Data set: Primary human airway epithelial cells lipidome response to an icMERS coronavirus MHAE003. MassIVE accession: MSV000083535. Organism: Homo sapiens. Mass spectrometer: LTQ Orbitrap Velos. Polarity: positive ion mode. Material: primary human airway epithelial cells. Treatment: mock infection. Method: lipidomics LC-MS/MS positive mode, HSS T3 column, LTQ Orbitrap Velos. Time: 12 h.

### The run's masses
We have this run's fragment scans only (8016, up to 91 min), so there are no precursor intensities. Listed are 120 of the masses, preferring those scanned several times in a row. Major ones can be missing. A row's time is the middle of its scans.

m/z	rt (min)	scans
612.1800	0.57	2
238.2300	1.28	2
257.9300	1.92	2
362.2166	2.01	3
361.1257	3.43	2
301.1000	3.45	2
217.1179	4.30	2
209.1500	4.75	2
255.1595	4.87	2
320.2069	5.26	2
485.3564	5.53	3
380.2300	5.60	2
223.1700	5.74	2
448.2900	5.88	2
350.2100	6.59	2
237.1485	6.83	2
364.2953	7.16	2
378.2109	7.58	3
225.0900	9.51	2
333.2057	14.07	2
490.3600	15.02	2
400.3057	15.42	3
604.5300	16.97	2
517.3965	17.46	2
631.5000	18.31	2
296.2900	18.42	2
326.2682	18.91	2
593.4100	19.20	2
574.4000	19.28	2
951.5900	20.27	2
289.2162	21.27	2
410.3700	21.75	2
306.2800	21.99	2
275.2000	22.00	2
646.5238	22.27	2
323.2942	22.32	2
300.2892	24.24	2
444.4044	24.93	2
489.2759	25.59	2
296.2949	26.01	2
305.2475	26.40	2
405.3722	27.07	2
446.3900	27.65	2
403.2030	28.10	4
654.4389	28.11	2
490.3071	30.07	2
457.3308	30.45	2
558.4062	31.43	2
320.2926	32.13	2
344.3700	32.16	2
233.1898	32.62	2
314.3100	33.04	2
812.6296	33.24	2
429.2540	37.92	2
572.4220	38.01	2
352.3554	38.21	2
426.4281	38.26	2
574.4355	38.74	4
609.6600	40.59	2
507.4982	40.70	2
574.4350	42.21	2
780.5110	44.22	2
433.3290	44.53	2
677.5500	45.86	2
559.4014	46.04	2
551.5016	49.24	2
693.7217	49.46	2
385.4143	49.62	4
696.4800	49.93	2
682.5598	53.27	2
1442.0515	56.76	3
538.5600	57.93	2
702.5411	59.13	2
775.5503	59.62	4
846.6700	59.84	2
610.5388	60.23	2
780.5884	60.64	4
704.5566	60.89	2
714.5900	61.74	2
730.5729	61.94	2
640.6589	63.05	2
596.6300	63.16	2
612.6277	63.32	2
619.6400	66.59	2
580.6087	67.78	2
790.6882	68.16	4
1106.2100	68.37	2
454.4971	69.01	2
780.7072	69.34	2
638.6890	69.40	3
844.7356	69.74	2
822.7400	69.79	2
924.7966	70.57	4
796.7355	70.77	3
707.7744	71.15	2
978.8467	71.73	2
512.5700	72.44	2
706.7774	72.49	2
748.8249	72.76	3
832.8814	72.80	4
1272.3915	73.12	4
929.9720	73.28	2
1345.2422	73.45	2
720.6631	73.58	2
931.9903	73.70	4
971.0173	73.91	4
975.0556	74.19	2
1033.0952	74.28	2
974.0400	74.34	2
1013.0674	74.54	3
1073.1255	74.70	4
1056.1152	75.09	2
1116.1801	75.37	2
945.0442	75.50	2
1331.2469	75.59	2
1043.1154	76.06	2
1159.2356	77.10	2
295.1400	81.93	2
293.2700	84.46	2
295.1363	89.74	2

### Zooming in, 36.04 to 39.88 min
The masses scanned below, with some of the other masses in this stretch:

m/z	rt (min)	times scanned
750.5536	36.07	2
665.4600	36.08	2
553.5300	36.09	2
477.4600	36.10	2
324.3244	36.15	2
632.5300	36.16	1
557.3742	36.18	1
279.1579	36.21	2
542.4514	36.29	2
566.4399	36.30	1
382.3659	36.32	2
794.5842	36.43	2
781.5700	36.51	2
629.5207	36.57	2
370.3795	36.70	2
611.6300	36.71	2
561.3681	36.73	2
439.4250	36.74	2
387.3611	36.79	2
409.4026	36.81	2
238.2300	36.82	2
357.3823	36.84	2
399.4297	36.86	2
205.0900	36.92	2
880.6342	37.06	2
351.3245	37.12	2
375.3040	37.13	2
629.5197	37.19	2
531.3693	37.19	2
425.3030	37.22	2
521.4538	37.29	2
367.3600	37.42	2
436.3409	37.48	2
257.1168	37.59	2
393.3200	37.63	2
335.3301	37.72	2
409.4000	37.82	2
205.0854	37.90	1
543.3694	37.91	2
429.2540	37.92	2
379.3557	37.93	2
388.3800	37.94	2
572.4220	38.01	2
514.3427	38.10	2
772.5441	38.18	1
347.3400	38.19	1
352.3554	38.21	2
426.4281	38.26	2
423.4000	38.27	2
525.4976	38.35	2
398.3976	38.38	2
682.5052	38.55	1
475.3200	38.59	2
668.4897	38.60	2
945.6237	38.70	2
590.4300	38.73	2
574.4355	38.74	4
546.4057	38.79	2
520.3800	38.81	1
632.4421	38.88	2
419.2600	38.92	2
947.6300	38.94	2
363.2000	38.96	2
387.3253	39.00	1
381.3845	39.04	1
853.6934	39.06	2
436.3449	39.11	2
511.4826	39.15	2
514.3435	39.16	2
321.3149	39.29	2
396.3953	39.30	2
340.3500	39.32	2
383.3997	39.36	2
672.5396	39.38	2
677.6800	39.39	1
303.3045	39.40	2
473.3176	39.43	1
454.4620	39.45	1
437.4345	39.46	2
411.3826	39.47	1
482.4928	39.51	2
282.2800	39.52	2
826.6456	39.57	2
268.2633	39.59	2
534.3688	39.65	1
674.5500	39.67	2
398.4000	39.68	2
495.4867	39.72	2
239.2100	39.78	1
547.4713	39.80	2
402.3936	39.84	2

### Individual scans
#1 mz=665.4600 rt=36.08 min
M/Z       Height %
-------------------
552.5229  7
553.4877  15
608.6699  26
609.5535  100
Ion formula probably C42H64O4P+. The selected precursor is its M+2 isotope peak.

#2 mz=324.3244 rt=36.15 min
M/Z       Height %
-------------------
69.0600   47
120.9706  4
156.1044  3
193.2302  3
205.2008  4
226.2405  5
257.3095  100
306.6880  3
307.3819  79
Ion formula probably C21H42NO+. A better scan would help confirm this. Some main peaks are unassigned, so the spectrum may be mixed.

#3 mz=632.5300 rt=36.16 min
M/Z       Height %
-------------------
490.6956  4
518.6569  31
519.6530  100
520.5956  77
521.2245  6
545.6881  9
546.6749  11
Likely inorganic or metal-containing ion. A better scan would help confirm this.

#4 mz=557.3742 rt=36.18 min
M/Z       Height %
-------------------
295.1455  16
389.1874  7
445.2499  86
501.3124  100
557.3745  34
Neutral losses: C4H8 to 501.3124. Candidate ion formulas, none certain: C36H49N2O3+ 0.10. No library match.

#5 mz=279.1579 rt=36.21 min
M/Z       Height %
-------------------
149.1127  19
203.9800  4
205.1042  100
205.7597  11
The ion is C16H23O4+. A better scan would help confirm this. Some main peaks are unassigned, so the spectrum may be mixed.

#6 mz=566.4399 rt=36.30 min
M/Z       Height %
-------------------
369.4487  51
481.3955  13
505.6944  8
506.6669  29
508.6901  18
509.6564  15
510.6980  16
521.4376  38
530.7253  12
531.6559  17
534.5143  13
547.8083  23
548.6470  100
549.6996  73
Ion formula probably C33H60NO6+. A better scan would help confirm this. Some main peaks are unassigned, so the spectrum may be mixed.

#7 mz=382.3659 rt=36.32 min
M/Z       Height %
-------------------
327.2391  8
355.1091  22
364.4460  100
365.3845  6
The ion is C24H48NO2+. A better scan would help confirm this. Some main peaks are unassigned, so the spectrum may be mixed.

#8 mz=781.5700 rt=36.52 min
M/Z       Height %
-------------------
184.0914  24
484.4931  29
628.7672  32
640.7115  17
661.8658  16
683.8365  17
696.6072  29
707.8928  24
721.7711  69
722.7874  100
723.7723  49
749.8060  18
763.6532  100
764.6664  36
Ion formula probably C40H82N2O10P+. Some main peaks are unassigned, so the spectrum may be mixed.

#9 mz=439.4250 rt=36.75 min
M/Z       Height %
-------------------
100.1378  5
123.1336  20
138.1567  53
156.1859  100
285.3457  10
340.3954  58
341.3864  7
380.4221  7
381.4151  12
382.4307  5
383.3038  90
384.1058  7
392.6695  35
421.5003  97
The ion is C27H55N2O2+. A better scan would help confirm this. Some main peaks are unassigned, so the spectrum may be mixed.

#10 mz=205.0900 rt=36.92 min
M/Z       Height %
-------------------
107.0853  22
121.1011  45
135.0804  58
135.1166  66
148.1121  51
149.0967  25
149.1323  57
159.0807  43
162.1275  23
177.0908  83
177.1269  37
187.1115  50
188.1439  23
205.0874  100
No confident formula. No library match.

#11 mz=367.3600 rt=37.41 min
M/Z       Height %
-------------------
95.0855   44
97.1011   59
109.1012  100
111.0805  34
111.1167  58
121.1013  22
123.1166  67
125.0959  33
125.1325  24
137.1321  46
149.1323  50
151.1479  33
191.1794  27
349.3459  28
Small ions: 151.1479 C11H19+, 149.1323 C11H17+, 137.1321 C10H17+, 125.1325 C9H17+, 123.1166 C9H15+, 121.1013 C9H13+, 111.1167 C8H15+, 109.1012 C8H13+, 97.1011 C7H13+, 95.0855 C7H11+. No confident formula. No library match.

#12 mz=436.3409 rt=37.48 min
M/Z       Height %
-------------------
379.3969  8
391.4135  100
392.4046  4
Ion formula probably C26H46NO4+. A better scan would help confirm this.

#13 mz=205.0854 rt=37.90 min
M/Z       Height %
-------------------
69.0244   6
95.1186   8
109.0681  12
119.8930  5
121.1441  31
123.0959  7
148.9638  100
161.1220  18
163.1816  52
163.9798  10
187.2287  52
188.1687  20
Ion formula probably C12H13O3+. A better scan would help confirm this. Some main peaks are unassigned, so the spectrum may be mixed.

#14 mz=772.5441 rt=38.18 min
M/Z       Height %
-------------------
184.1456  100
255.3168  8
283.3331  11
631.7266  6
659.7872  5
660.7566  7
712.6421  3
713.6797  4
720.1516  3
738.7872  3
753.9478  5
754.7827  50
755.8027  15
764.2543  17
Ion formula probably C42H79NO9P+. A better scan would help confirm this.

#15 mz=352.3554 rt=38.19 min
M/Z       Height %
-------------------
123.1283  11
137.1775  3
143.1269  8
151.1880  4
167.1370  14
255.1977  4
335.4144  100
Ion formula probably C23H46NO+. A better scan would help confirm this. Some main peaks are unassigned, so the spectrum may be mixed.

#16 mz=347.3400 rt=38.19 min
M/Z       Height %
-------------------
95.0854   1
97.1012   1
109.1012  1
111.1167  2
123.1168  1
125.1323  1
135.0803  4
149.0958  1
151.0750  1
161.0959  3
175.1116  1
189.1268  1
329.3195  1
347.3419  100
Small ions: 125.1323 C9H17+, 123.1168 C9H15+, 111.1167 C8H15+, 109.1012 C8H13+, 97.1012 C7H13+, 95.0854 C7H11+. No confident formula. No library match.

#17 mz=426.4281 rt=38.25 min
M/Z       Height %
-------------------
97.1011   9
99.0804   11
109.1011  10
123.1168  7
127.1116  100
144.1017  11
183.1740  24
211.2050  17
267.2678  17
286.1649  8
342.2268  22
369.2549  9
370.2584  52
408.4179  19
Neutral losses: H2O to 408.4179. Small ions: 123.1168 C9H15+, 109.1011 C8H13+, 97.1011 C7H13+. No confident formula. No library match.

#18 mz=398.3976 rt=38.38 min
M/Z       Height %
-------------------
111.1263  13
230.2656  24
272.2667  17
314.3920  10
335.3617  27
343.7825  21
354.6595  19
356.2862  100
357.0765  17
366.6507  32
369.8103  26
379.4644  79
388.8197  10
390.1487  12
The ion is C25H52NO2+. A better scan would help confirm this. Some main peaks are unassigned, so the spectrum may be mixed.

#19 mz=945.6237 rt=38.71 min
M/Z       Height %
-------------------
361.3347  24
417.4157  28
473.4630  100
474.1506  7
Ion formula probably C58H91O6P2+. Another ion of the same compound would help confirm this. Some main peaks are unassigned, so the spectrum may be mixed.

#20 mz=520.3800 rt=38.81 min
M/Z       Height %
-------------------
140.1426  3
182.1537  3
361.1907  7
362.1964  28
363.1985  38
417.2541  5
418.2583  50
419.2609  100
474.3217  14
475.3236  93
Neutral losses: C2H7N to 475.3236. Candidate ion formulas, none certain: C27H54NO8+ 0.09. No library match.

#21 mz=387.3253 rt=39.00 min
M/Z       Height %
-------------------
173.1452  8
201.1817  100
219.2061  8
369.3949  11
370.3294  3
Ion formula probably C24H44NaO2+. Another ion of the same compound would help confirm this.

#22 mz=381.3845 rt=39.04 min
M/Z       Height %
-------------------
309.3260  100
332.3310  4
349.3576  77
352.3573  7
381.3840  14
Ion formula probably C24H49N2O+. A better scan would help confirm this.
Peak assignments: 381.3840 = precursor | 352.3573 = C23H46NO+ loss of CH3N | 349.3576 = C23H45N2+ loss of CH4O | 332.3310 = C23H42N+ | 309.3260 = C20H41N2+ loss of C4H8O

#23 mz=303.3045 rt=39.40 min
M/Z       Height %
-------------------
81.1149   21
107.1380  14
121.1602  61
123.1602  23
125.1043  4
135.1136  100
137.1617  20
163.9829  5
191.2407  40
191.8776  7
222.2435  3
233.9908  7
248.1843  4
The ion is C22H39+. A better scan would help confirm this. Some main peaks are unassigned, so the spectrum may be mixed.

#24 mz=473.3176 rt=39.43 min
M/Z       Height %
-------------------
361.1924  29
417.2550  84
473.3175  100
Ion C29H46O3P+, likely [M+H]+ of C29H45O3P; structure open. Class: Benzene and substituted derivatives.
Peak assignments: 473.3175 = precursor | 417.2550 = C25H38O3P+ loss of C4H8 | 361.1924 = C21H30O3P+

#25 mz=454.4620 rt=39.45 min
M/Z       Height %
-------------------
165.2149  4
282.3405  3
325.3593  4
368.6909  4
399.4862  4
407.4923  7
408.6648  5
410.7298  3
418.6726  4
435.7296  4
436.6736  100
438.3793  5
Ion formula probably C29H60NO2+. A better scan would help confirm this. Some main peaks are unassigned, so the spectrum may be mixed.

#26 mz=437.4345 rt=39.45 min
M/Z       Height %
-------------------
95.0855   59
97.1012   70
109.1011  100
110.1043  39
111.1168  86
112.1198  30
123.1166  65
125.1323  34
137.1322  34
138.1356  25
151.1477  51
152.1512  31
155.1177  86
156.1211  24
Ion formula probably C29H57O2+.
Peak assignments: 151.1477 = C11H19+ | 137.1322 = C10H17+ | 125.1323 = C9H17+ | 123.1166 = C9H15+ | 111.1168 = C8H15+ | 109.1011 = C8H13+ | 97.1012 = C7H13+ | 95.0855 = C7H11+

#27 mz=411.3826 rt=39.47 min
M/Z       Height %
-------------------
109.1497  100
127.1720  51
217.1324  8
Ion formula probably C26H51O3+. A better scan would help confirm this. Some main peaks are unassigned, so the spectrum may be mixed.

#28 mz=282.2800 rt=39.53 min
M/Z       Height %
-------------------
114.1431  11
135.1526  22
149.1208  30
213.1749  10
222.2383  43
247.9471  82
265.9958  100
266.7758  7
The ion is C18H36NO+. A better scan would help confirm this. Some main peaks are unassigned, so the spectrum may be mixed.

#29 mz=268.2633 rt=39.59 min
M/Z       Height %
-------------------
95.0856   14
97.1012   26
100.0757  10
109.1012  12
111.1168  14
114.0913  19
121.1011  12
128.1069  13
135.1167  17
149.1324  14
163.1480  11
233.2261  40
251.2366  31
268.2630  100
Probably FA 17:1 amide, C17H33NO, as [M+H]+.
Peak assignments: 268.2630 = precursor | 251.2366 = C17H31O+ loss of NH3 | 233.2261 = C17H29+ loss of H2O + NH3 | 135.1167 = C10H15+ | 128.1069 = C7H14NO+ | 121.1011 = C9H13+ | 114.0913 = C6H12NO+ | 111.1168 = C8H15+ | 109.1012 = C8H13+ | 100.0757 = C5H10NO+ | 97.1012 = C7H13+ | 95.0856 = C7H11+

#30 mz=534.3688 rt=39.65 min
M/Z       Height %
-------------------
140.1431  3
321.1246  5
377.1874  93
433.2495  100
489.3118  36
Neutral losses: C2H7N to 489.3118. Candidate ion formulas, none certain: C31H53NO4P+ 0.28. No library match.

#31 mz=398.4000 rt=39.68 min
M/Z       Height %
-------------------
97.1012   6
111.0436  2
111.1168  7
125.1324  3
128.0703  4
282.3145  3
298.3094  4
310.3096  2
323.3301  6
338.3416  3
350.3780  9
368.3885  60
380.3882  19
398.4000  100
Ion formula probably C25H52NO2+.
Peak assignments: 398.4000 = precursor | 380.3882 = C25H50NO+ loss of H2O | 368.3885 = C24H50NO+ loss of CH2O | 350.3780 = C24H48N+ loss of CH4O2 | 338.3416 = C22H44NO+ loss of C3H8O | 323.3301 = C22H43O+ loss of C3H9NO | 310.3096 = C20H40NO+ loss of C5H12O | 298.3094 = C19H40NO+ | 282.3145 = C19H40N+ | 125.1324 = C9H17+ | 111.1168 = C8H15+ | 97.1012 = C7H13+

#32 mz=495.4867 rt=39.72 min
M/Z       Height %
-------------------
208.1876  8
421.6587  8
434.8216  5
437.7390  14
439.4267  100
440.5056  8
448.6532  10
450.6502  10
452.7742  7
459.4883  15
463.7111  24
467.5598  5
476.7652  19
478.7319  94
The ion is C31H63N2O2+. A better scan would help confirm this.

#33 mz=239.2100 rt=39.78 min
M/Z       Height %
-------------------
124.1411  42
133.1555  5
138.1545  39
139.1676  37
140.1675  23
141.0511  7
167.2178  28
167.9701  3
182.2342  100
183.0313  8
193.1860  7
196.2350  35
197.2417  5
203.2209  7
Ion formula probably C14H27N2O+. A better scan would help confirm this. Some main peaks are unassigned, so the spectrum may be mixed.

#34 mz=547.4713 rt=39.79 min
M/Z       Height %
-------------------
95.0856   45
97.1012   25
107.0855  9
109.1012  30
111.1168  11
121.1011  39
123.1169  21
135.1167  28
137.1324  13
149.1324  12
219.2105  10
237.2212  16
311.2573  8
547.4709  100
Ion C35H63O4+, likely [M+H-H2O]+ of C35H64O5; structure open. Class: Glycerolipids.
Peak assignments: 547.4709 = precursor | 311.2573 = C19H35O3+ | 237.2212 = C16H29O+ | 219.2105 = C16H27+ | 149.1324 = C11H17+ | 137.1324 = C10H17+ | 135.1167 = C10H15+ | 123.1169 = C9H15+ | 121.1011 = C9H13+ | 111.1168 = C8H15+ | 109.1012 = C8H13+ | 107.0855 = C8H11+ | 97.1012 = C7H13+ | 95.0856 = C7H11+

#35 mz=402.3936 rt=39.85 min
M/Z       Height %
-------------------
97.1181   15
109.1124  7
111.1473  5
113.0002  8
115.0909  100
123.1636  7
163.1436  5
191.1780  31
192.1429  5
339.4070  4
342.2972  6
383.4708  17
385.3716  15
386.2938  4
Ion formula probably C24H52NO3+. A better scan would help confirm this.

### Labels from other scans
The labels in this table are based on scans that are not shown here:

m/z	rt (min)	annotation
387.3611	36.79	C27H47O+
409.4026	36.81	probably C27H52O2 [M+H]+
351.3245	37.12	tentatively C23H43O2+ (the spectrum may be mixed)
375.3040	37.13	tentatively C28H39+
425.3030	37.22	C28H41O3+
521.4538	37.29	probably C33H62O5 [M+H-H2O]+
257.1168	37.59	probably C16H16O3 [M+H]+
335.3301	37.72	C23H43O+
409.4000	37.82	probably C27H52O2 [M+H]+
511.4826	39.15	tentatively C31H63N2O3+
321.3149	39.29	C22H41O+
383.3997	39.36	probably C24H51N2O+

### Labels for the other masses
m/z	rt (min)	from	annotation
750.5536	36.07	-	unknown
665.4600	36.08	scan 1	perhaps an isotope peak of C42H64O4P+
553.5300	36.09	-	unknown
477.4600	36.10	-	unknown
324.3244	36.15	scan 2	tentatively C21H42NO+ (the spectrum may be mixed)
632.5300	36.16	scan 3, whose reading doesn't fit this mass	unknown
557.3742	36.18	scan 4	unknown
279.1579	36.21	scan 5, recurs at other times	probably C16H23O4+ (the spectrum may be mixed) (perhaps background, or a peak's tail)
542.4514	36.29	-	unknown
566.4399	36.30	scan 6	tentatively C33H60NO6+ (the spectrum may be mixed)
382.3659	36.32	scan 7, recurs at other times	probably C24H48NO2+ (the spectrum may be mixed) (perhaps background, or a peak's tail)
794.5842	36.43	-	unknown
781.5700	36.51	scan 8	tentatively C40H82N2O10P+ (the spectrum may be mixed)
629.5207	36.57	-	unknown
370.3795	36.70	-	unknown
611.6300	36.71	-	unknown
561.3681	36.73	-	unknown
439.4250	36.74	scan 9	probably C27H55N2O2+ (the spectrum may be mixed)
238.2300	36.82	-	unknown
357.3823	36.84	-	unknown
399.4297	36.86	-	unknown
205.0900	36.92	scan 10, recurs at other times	unknown (perhaps background, or a peak's tail)
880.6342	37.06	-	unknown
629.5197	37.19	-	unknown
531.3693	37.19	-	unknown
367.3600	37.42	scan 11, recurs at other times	unknown (perhaps background, or a peak's tail)
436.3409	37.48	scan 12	tentatively C26H46NO4+
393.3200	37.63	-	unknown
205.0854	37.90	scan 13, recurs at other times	tentatively C12H13O3+ (the spectrum may be mixed) (perhaps background, or a peak's tail)
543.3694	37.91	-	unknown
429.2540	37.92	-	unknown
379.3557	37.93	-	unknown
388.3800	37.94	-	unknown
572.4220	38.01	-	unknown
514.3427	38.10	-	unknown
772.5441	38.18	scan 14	tentatively C42H79NO9P+
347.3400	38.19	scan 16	unknown
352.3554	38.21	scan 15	tentatively C23H46NO+ (the spectrum may be mixed)
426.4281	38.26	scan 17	unknown
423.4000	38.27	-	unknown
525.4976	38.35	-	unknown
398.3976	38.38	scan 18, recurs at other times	probably C25H52NO2+ (the spectrum may be mixed) (perhaps background, or a peak's tail)
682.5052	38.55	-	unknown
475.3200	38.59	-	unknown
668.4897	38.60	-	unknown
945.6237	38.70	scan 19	tentatively C58H91O6P2+ (the spectrum may be mixed)
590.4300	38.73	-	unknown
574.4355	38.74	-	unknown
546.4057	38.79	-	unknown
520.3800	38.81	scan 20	unknown
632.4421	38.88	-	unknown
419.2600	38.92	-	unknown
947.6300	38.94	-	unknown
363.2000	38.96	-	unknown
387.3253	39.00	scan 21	tentatively C24H44NaO2+
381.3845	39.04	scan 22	tentatively C24H49N2O+
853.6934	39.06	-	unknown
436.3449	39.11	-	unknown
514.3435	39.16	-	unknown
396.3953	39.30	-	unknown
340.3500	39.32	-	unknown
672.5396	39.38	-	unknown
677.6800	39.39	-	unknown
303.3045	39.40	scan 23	probably C22H39+ (the spectrum may be mixed)
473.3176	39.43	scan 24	probably C29H45O3P [M+H]+
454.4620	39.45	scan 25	tentatively C29H60NO2+ (the spectrum may be mixed)
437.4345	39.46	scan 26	tentatively C29H57O2+
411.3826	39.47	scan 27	tentatively C26H51O3+ (the spectrum may be mixed)
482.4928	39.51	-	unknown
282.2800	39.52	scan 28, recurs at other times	probably C18H36NO+ (the spectrum may be mixed) (perhaps background, or a peak's tail)
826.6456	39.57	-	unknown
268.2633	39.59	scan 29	likely FA 17:1 amide, C17H33NO [M+H]+, usually a lab contaminant
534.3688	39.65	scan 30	unknown
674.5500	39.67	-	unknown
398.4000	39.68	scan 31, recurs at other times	tentatively C25H52NO2+ (perhaps background, or a peak's tail)
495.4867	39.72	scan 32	probably C31H63N2O2+
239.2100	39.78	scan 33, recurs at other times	tentatively C14H27N2O+ (the spectrum may be mixed) (perhaps background, or a peak's tail)
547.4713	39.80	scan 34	probably C35H64O5 [M+H-H2O]+
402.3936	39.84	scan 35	tentatively C24H52NO3+